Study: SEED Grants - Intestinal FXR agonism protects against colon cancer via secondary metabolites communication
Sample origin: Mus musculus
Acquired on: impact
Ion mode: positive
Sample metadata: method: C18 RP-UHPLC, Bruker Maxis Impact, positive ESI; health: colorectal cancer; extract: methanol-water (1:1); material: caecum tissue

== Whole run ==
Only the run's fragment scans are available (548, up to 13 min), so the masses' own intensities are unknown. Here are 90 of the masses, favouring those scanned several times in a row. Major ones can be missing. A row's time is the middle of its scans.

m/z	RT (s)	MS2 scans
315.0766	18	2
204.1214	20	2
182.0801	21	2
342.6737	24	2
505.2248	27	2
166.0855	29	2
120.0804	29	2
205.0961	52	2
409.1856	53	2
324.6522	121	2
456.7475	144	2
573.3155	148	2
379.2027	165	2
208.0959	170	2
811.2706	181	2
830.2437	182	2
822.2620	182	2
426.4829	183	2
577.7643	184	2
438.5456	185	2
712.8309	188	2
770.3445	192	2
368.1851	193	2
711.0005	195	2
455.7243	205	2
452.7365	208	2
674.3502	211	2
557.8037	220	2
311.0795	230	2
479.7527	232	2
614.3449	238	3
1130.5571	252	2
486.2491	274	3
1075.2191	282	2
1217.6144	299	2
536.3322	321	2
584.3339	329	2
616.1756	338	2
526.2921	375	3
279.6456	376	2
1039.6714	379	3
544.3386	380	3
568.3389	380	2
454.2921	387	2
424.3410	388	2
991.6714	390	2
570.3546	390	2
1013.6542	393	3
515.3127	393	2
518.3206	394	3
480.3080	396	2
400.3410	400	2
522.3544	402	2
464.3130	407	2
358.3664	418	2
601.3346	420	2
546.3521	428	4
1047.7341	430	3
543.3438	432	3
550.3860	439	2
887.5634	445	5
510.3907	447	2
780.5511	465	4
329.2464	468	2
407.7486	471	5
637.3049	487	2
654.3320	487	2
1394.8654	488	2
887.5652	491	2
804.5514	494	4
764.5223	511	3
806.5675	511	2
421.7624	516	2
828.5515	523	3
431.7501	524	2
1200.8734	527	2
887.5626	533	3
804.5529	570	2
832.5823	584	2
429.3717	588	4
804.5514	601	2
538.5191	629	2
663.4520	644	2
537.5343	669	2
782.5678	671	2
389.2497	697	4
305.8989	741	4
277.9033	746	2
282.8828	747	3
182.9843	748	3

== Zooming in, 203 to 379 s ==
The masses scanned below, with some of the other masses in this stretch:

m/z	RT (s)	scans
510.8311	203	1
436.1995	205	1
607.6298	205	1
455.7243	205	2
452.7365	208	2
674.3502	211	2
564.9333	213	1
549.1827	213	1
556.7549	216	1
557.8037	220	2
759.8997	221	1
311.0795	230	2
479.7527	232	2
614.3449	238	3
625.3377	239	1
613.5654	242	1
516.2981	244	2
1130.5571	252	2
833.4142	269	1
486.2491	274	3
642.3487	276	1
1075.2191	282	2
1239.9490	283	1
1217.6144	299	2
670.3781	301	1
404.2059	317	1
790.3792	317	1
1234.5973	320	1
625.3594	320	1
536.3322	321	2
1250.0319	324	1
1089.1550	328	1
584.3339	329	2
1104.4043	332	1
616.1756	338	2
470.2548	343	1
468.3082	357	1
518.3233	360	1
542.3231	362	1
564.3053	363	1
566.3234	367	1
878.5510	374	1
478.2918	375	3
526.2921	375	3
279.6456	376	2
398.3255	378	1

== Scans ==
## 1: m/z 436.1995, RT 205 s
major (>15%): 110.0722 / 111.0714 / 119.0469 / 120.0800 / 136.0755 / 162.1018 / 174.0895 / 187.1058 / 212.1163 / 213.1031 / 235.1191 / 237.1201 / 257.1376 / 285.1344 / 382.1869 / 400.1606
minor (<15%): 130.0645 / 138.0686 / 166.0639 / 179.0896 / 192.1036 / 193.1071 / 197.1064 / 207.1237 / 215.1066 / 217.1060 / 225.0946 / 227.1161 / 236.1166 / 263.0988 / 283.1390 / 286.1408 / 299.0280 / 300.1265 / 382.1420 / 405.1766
Small ions: 162.1018 C9H12N3+, 136.0755 C8H10NO+, 130.0645 C9H8N+, 120.0800 C8H10N+.

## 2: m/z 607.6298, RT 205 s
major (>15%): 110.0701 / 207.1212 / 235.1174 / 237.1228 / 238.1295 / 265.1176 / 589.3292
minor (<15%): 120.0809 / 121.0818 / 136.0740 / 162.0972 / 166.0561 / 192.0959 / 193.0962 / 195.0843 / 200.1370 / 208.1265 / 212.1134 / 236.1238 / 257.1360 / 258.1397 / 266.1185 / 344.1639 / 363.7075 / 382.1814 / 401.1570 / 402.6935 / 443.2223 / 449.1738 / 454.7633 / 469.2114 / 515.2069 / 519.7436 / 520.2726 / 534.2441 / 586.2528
Small ions: 120.0809 C8H10N+, 110.0701 C5H8N3+.

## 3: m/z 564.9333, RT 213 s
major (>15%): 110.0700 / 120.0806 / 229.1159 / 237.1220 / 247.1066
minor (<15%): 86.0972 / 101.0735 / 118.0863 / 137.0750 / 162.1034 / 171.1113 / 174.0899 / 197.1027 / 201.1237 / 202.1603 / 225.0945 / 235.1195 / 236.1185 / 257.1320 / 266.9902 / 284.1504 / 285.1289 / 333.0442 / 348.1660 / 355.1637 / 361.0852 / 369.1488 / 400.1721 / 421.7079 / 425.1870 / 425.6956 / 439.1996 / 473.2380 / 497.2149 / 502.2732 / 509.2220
Small ions: 120.0806 C8H10N+, 118.0863 C5H12NO2+.

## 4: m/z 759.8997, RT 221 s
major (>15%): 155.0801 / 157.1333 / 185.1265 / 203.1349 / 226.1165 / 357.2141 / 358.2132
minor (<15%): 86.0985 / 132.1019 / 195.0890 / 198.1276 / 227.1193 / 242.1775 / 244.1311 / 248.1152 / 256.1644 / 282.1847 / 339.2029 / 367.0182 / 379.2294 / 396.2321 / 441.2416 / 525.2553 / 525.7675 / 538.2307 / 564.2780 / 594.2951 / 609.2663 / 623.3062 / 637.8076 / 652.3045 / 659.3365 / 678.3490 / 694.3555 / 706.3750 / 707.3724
Small ions: 157.1333 C8H17N2O+, 132.1019 C6H14NO2+.

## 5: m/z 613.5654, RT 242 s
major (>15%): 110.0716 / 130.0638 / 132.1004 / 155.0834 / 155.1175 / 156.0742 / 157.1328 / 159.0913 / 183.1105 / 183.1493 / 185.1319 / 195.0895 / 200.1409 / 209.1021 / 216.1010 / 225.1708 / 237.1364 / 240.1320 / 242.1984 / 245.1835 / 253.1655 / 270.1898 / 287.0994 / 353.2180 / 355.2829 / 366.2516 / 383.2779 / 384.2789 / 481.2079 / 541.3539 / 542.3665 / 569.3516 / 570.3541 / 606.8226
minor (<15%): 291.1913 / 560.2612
Small ions: 159.0913 C10H11N2+, 155.1175 C8H15N2O+.

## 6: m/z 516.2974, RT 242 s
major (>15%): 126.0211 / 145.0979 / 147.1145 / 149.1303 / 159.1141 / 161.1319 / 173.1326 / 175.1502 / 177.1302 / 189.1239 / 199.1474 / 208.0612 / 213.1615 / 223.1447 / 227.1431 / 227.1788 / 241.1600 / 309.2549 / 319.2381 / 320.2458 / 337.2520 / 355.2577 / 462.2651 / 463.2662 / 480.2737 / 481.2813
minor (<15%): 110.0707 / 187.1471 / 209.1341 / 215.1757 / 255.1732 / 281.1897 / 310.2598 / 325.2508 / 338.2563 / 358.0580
C26H46NO7S+; most likely C26H45NO7S as [M+H]+. No structure assigned. (p = 0.95). Class: Steroids and steroid derivatives.
Peak formulas, by exact mass: 480.2737: C26H42NO5S+ (loss of 2 H2O); 462.2651: C26H40NO4S+ (loss of 3 H2O); 337.2520: C24H33O+; 325.2508: C23H33O+; 281.1897: C20H25O+; 255.1732: C18H23O+; 241.1600: C14H25OS+; 227.1788: C17H23+; 227.1431: C16H19O+; 209.1341: C13H21S+; 199.1474: C15H19+; 187.1471: C14H19+; 177.1302: C9H21OS+; 175.1502: C10H23S+; 173.1326: C13H17+; 161.1319: C12H17+; 126.0211: C2H8NO3S+

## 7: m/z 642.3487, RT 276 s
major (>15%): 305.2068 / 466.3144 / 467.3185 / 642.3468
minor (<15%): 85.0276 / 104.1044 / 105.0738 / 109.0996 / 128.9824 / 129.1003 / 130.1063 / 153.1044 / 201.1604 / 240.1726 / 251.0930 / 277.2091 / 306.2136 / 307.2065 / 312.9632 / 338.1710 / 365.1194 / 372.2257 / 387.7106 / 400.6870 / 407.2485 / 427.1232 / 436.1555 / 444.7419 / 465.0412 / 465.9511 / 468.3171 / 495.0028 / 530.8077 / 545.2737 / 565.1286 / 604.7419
Precursor loses C6H8O6 to 466.3144. Small ions: 85.0276 C4H5O2+.

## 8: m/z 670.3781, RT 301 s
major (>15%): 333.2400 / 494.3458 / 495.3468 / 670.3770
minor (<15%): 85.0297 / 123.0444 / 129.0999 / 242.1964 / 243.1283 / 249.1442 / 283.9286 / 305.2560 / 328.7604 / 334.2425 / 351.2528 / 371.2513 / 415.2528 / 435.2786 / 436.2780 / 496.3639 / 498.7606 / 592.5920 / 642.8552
C34H56NO12+; most likely C34H55NO12 as [M+H]+. No structure assigned. (p = 0.85).
Peak formulas, by exact mass: 670.3770: C34H56NO12+ precursor; 496.3639: C28H50NO6+ (loss of C6H6O6); 494.3458: C28H48NO6+ (loss of C6H8O6); 351.2528: C21H35O4+; 333.2400: C21H33O3+; 123.0444: C7H7O2+
Possible structures for C34H55NO12 [M+H]+ (probability): C[N+](C)(C)CC(CC(=O)[O-])OC(=O)CCCCCCCCCCCCCCc1cc(O)cc(OC2OC(C(=O)O)C(O)C(O)C2O)c1 (in silico) 0.22; something else 0.78

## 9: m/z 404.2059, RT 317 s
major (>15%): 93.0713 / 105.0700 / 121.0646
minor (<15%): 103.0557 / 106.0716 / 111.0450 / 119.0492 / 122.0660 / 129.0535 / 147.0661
C22H30NO6+; most likely C22H26O6 as [M+NH4]+. No structure assigned. (p = 0.94).
Peak formulas, by exact mass: 129.0535: C6H9O3+; 121.0646: C8H9O+; 119.0492: C8H7O+; 105.0700: C8H9+
Possible structures for C22H26O6 [M+NH4]+ (probability): Cc1ccc(C2OC3COC(c4ccc(C)cc4)OC3C(C(O)CO)O2)cc1 0.47; Cc1ccc(C2OCC(C(O)C(O)C3COC(c4ccc(C)cc4)O3)O2)cc1 0.09; Cc1ccccc1C1OC2COC(c3ccccc3C)OC2C(C(O)CO)O1 0.04; Cc1ccc(C2OCC(C3OC(c4ccc(C)cc4)OC3C(O)CO)O2)cc1 0.03; something else 0.37

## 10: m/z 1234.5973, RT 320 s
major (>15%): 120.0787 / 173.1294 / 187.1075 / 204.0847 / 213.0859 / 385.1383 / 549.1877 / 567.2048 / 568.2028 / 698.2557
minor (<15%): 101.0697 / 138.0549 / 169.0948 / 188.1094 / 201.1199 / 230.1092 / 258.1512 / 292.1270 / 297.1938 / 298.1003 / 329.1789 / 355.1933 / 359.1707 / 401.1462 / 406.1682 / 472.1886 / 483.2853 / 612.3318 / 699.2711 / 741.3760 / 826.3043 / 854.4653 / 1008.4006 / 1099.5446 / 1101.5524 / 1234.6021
Small ions: 138.0549 C7H8NO2+, 101.0697 C4H9N2O+.

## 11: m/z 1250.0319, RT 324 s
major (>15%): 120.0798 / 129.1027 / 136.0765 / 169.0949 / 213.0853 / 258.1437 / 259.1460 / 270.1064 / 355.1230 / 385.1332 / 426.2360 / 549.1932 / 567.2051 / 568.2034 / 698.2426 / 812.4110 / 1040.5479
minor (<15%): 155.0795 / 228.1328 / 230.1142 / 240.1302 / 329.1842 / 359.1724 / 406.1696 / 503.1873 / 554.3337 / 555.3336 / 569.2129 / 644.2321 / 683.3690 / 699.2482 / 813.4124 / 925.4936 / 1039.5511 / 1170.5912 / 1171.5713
Small ions: 129.1027 C6H13N2O+, 120.0798 C8H10N+.

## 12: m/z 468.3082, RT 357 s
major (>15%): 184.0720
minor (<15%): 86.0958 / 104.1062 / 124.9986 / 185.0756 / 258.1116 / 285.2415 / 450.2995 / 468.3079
Level 3: LPC 14:0 | C22H46NO7P | [M+H]+.
Peak formulas, by exact mass: 468.3079: C22H47NO7P+ precursor; 285.2415: C17H33O3+ (loss of C5H14NO4P); 184.0720: C5H15NO4P+; 124.9986: C2H6O4P+; 104.1062: C5H14NO+; 86.0958: C5H12N+

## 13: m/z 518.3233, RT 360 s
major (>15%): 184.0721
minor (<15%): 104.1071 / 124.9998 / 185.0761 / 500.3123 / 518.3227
[M+H]+ of LPC 18:3, C26H48NO7P (rule-based lipid annotation). Double-bond position and branching are not determined.
Peak formulas, by exact mass: 518.3227: C26H49NO7P+ precursor; 184.0721: C5H15NO4P+; 124.9998: C2H6O4P+; 104.1071: C5H14NO+

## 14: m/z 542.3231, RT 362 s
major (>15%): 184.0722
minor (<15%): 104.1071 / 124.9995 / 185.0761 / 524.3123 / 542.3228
Fragments are those of a lysophosphatidylcholine. Mass fits LPC 20:5, C28H48NO7P, as [M+H]+. The chain is known only by its carbons and double bonds.
Peak formulas, by exact mass: 542.3228: C28H49NO7P+ precursor; 184.0722: C5H15NO4P+; 124.9995: C2H6O4P+; 104.1071: C5H14NO+

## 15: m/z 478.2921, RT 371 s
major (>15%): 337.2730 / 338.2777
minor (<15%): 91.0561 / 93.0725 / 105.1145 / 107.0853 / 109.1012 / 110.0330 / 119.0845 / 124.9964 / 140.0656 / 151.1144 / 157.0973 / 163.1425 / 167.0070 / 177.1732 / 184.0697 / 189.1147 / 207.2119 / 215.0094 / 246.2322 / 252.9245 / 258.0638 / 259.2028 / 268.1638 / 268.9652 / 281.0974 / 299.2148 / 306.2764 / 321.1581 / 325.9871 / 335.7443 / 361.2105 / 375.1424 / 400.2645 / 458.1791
The ion is C23H45NO7P+. (p = 0.99). Class: Glycerophospholipids.
Peak formulas, by exact mass: 337.2730: C21H37O3+ (loss of C2H8NO4P); 215.0094: C8H8O5P+; 119.0845: C9H11+; 109.1012: C8H13+; 107.0853: C8H11+

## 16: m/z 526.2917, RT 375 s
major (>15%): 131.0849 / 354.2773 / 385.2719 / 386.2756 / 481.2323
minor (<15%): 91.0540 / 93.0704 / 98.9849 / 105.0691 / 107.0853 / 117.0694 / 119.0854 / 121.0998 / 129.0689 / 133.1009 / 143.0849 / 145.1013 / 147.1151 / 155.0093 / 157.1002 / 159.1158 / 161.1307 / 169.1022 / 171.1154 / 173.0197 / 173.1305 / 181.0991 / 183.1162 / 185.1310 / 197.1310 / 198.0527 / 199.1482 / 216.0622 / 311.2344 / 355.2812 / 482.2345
Fragments are those of a lysophosphatidylethanolamine. Mass fits LPE 22:6, C27H44NO7P, as [M+H]+. Double-bond position and branching are not determined.
Peak formulas, by exact mass: 481.2323: C25H38O7P+ (loss of C2H7N); 385.2719: C25H37O3+ (loss of C2H8NO4P); 216.0622: C5H15NO6P+; 199.1482: C15H19+; 198.0527: C5H13NO5P+; 185.1310: C14H17+; 183.1162: C14H15+; 173.0197: C3H10O6P+; 171.1154: C13H15+; 159.1158: C12H15+; 157.1002: C12H13+; 155.0093: C3H8O5P+; 145.1013: C11H13+; 143.0849: C11H11+; 133.1009: C10H13+; 131.0849: C10H11+; 129.0689: C10H9+; 119.0854: C9H11+; 117.0694: C9H9+; 107.0853: C8H11+; 105.0691: C8H9+; 93.0704: C7H9+; 91.0540: C7H7+

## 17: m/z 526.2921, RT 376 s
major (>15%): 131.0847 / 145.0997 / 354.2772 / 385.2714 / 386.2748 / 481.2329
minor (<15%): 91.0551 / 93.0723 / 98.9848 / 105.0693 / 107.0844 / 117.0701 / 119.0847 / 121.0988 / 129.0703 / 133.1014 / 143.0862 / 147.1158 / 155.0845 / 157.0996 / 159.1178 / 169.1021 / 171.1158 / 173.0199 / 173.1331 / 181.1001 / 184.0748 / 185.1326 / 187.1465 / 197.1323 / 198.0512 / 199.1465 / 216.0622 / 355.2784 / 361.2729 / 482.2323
The ion is C27H45NO7P+. (p = 0.99). Class: Glycerophospholipids.
Peak formulas, by exact mass: 481.2329: C25H38O7P+ (loss of C2H7N); 385.2714: C25H37O3+ (loss of C2H8NO4P); 361.2729: C23H37O3+ (loss of C4H8NO4P); 216.0622: C5H15NO6P+; 199.1465: C15H19+; 198.0512: C5H13NO5P+; 197.1323: C15H17+; 187.1465: C14H19+; 185.1326: C14H17+; 184.0748: C12H10NO+; 181.1001: C14H13+; 173.0199: C3H10O6P+; 171.1158: C13H15+; 155.0845: C12H11+; 147.1158: C11H15+; 133.1014: C10H13+; 131.0847: C10H11+; 129.0703: C10H9+; 119.0847: C9H11+; 117.0701: C9H9+; 107.0844: C8H11+; 105.0693: C8H9+; 98.9848: H4O4P+

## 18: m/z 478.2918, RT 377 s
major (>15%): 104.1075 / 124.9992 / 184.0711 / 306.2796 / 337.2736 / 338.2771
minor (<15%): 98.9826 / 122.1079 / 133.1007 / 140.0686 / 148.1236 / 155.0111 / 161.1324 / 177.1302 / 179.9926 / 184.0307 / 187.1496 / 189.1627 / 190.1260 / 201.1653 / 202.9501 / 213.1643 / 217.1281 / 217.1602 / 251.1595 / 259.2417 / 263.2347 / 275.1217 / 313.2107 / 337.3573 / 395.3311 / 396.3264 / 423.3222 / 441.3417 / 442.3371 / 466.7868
The ion is C23H45NO7P+. (p = 0.99). Class: Glycerophospholipids.
Peak formulas, by exact mass: 337.2736: C21H37O3+ (loss of C2H8NO4P); 306.2796: C20H36NO+ (loss of C3H9O6P); 263.2347: C18H31O+; 259.2417: C19H31+; 189.1627: C14H21+; 161.1324: C12H17+; 133.1007: C10H13+; 124.9992: C2H6O4P+; 104.1075: C5H14NO+

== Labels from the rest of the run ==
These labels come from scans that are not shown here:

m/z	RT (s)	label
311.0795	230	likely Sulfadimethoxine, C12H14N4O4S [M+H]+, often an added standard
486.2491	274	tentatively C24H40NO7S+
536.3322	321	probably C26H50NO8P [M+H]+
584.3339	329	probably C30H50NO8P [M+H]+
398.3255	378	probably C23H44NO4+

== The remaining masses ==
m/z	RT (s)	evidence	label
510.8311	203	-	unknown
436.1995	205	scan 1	unknown
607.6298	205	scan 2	unknown
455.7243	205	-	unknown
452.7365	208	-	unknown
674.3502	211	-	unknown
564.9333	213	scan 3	unknown
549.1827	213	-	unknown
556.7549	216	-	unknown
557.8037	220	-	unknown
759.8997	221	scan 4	unknown
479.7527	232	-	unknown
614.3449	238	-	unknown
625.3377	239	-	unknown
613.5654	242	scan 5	unknown
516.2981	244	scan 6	probably C26H45NO7S [M+H]+
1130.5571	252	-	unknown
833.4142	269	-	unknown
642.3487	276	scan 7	unknown
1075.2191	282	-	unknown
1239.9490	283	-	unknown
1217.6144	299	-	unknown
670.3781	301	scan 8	probably C34H55NO12 [M+H]+
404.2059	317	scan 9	probably C22H26O6 [M+NH4]+
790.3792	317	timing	probably [2M+NH4]+ of the molecule that gives 404.2059 (C22H26O6)
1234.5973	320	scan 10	unknown
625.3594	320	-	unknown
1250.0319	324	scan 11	unknown
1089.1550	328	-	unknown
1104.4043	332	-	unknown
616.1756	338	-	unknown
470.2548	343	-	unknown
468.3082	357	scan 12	LPC 14:0, C22H46NO7P [M+H]+
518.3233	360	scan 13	LPC 18:3, C26H48NO7P [M+H]+
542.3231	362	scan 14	LPC 20:5, C28H48NO7P [M+H]+
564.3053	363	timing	probably [M+Na]+ of the molecule that gives 542.3231 (LPC 20:5)
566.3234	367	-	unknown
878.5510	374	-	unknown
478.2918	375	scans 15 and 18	C23H45NO7P+
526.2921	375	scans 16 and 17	LPE 22:6, C27H44NO7P [M+H]+
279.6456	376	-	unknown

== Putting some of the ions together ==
- At 317 s, 2 masses probably come from one molecule, C22H26O6: 404.2059 [M+NH4]+ and 790.3792 [2M+NH4]+.
- At 362 s, 2 masses probably come from one molecule, LPC 20:5 (C28H48NO7P): 542.3231 [M+H]+ and 564.3053 [M+Na]+.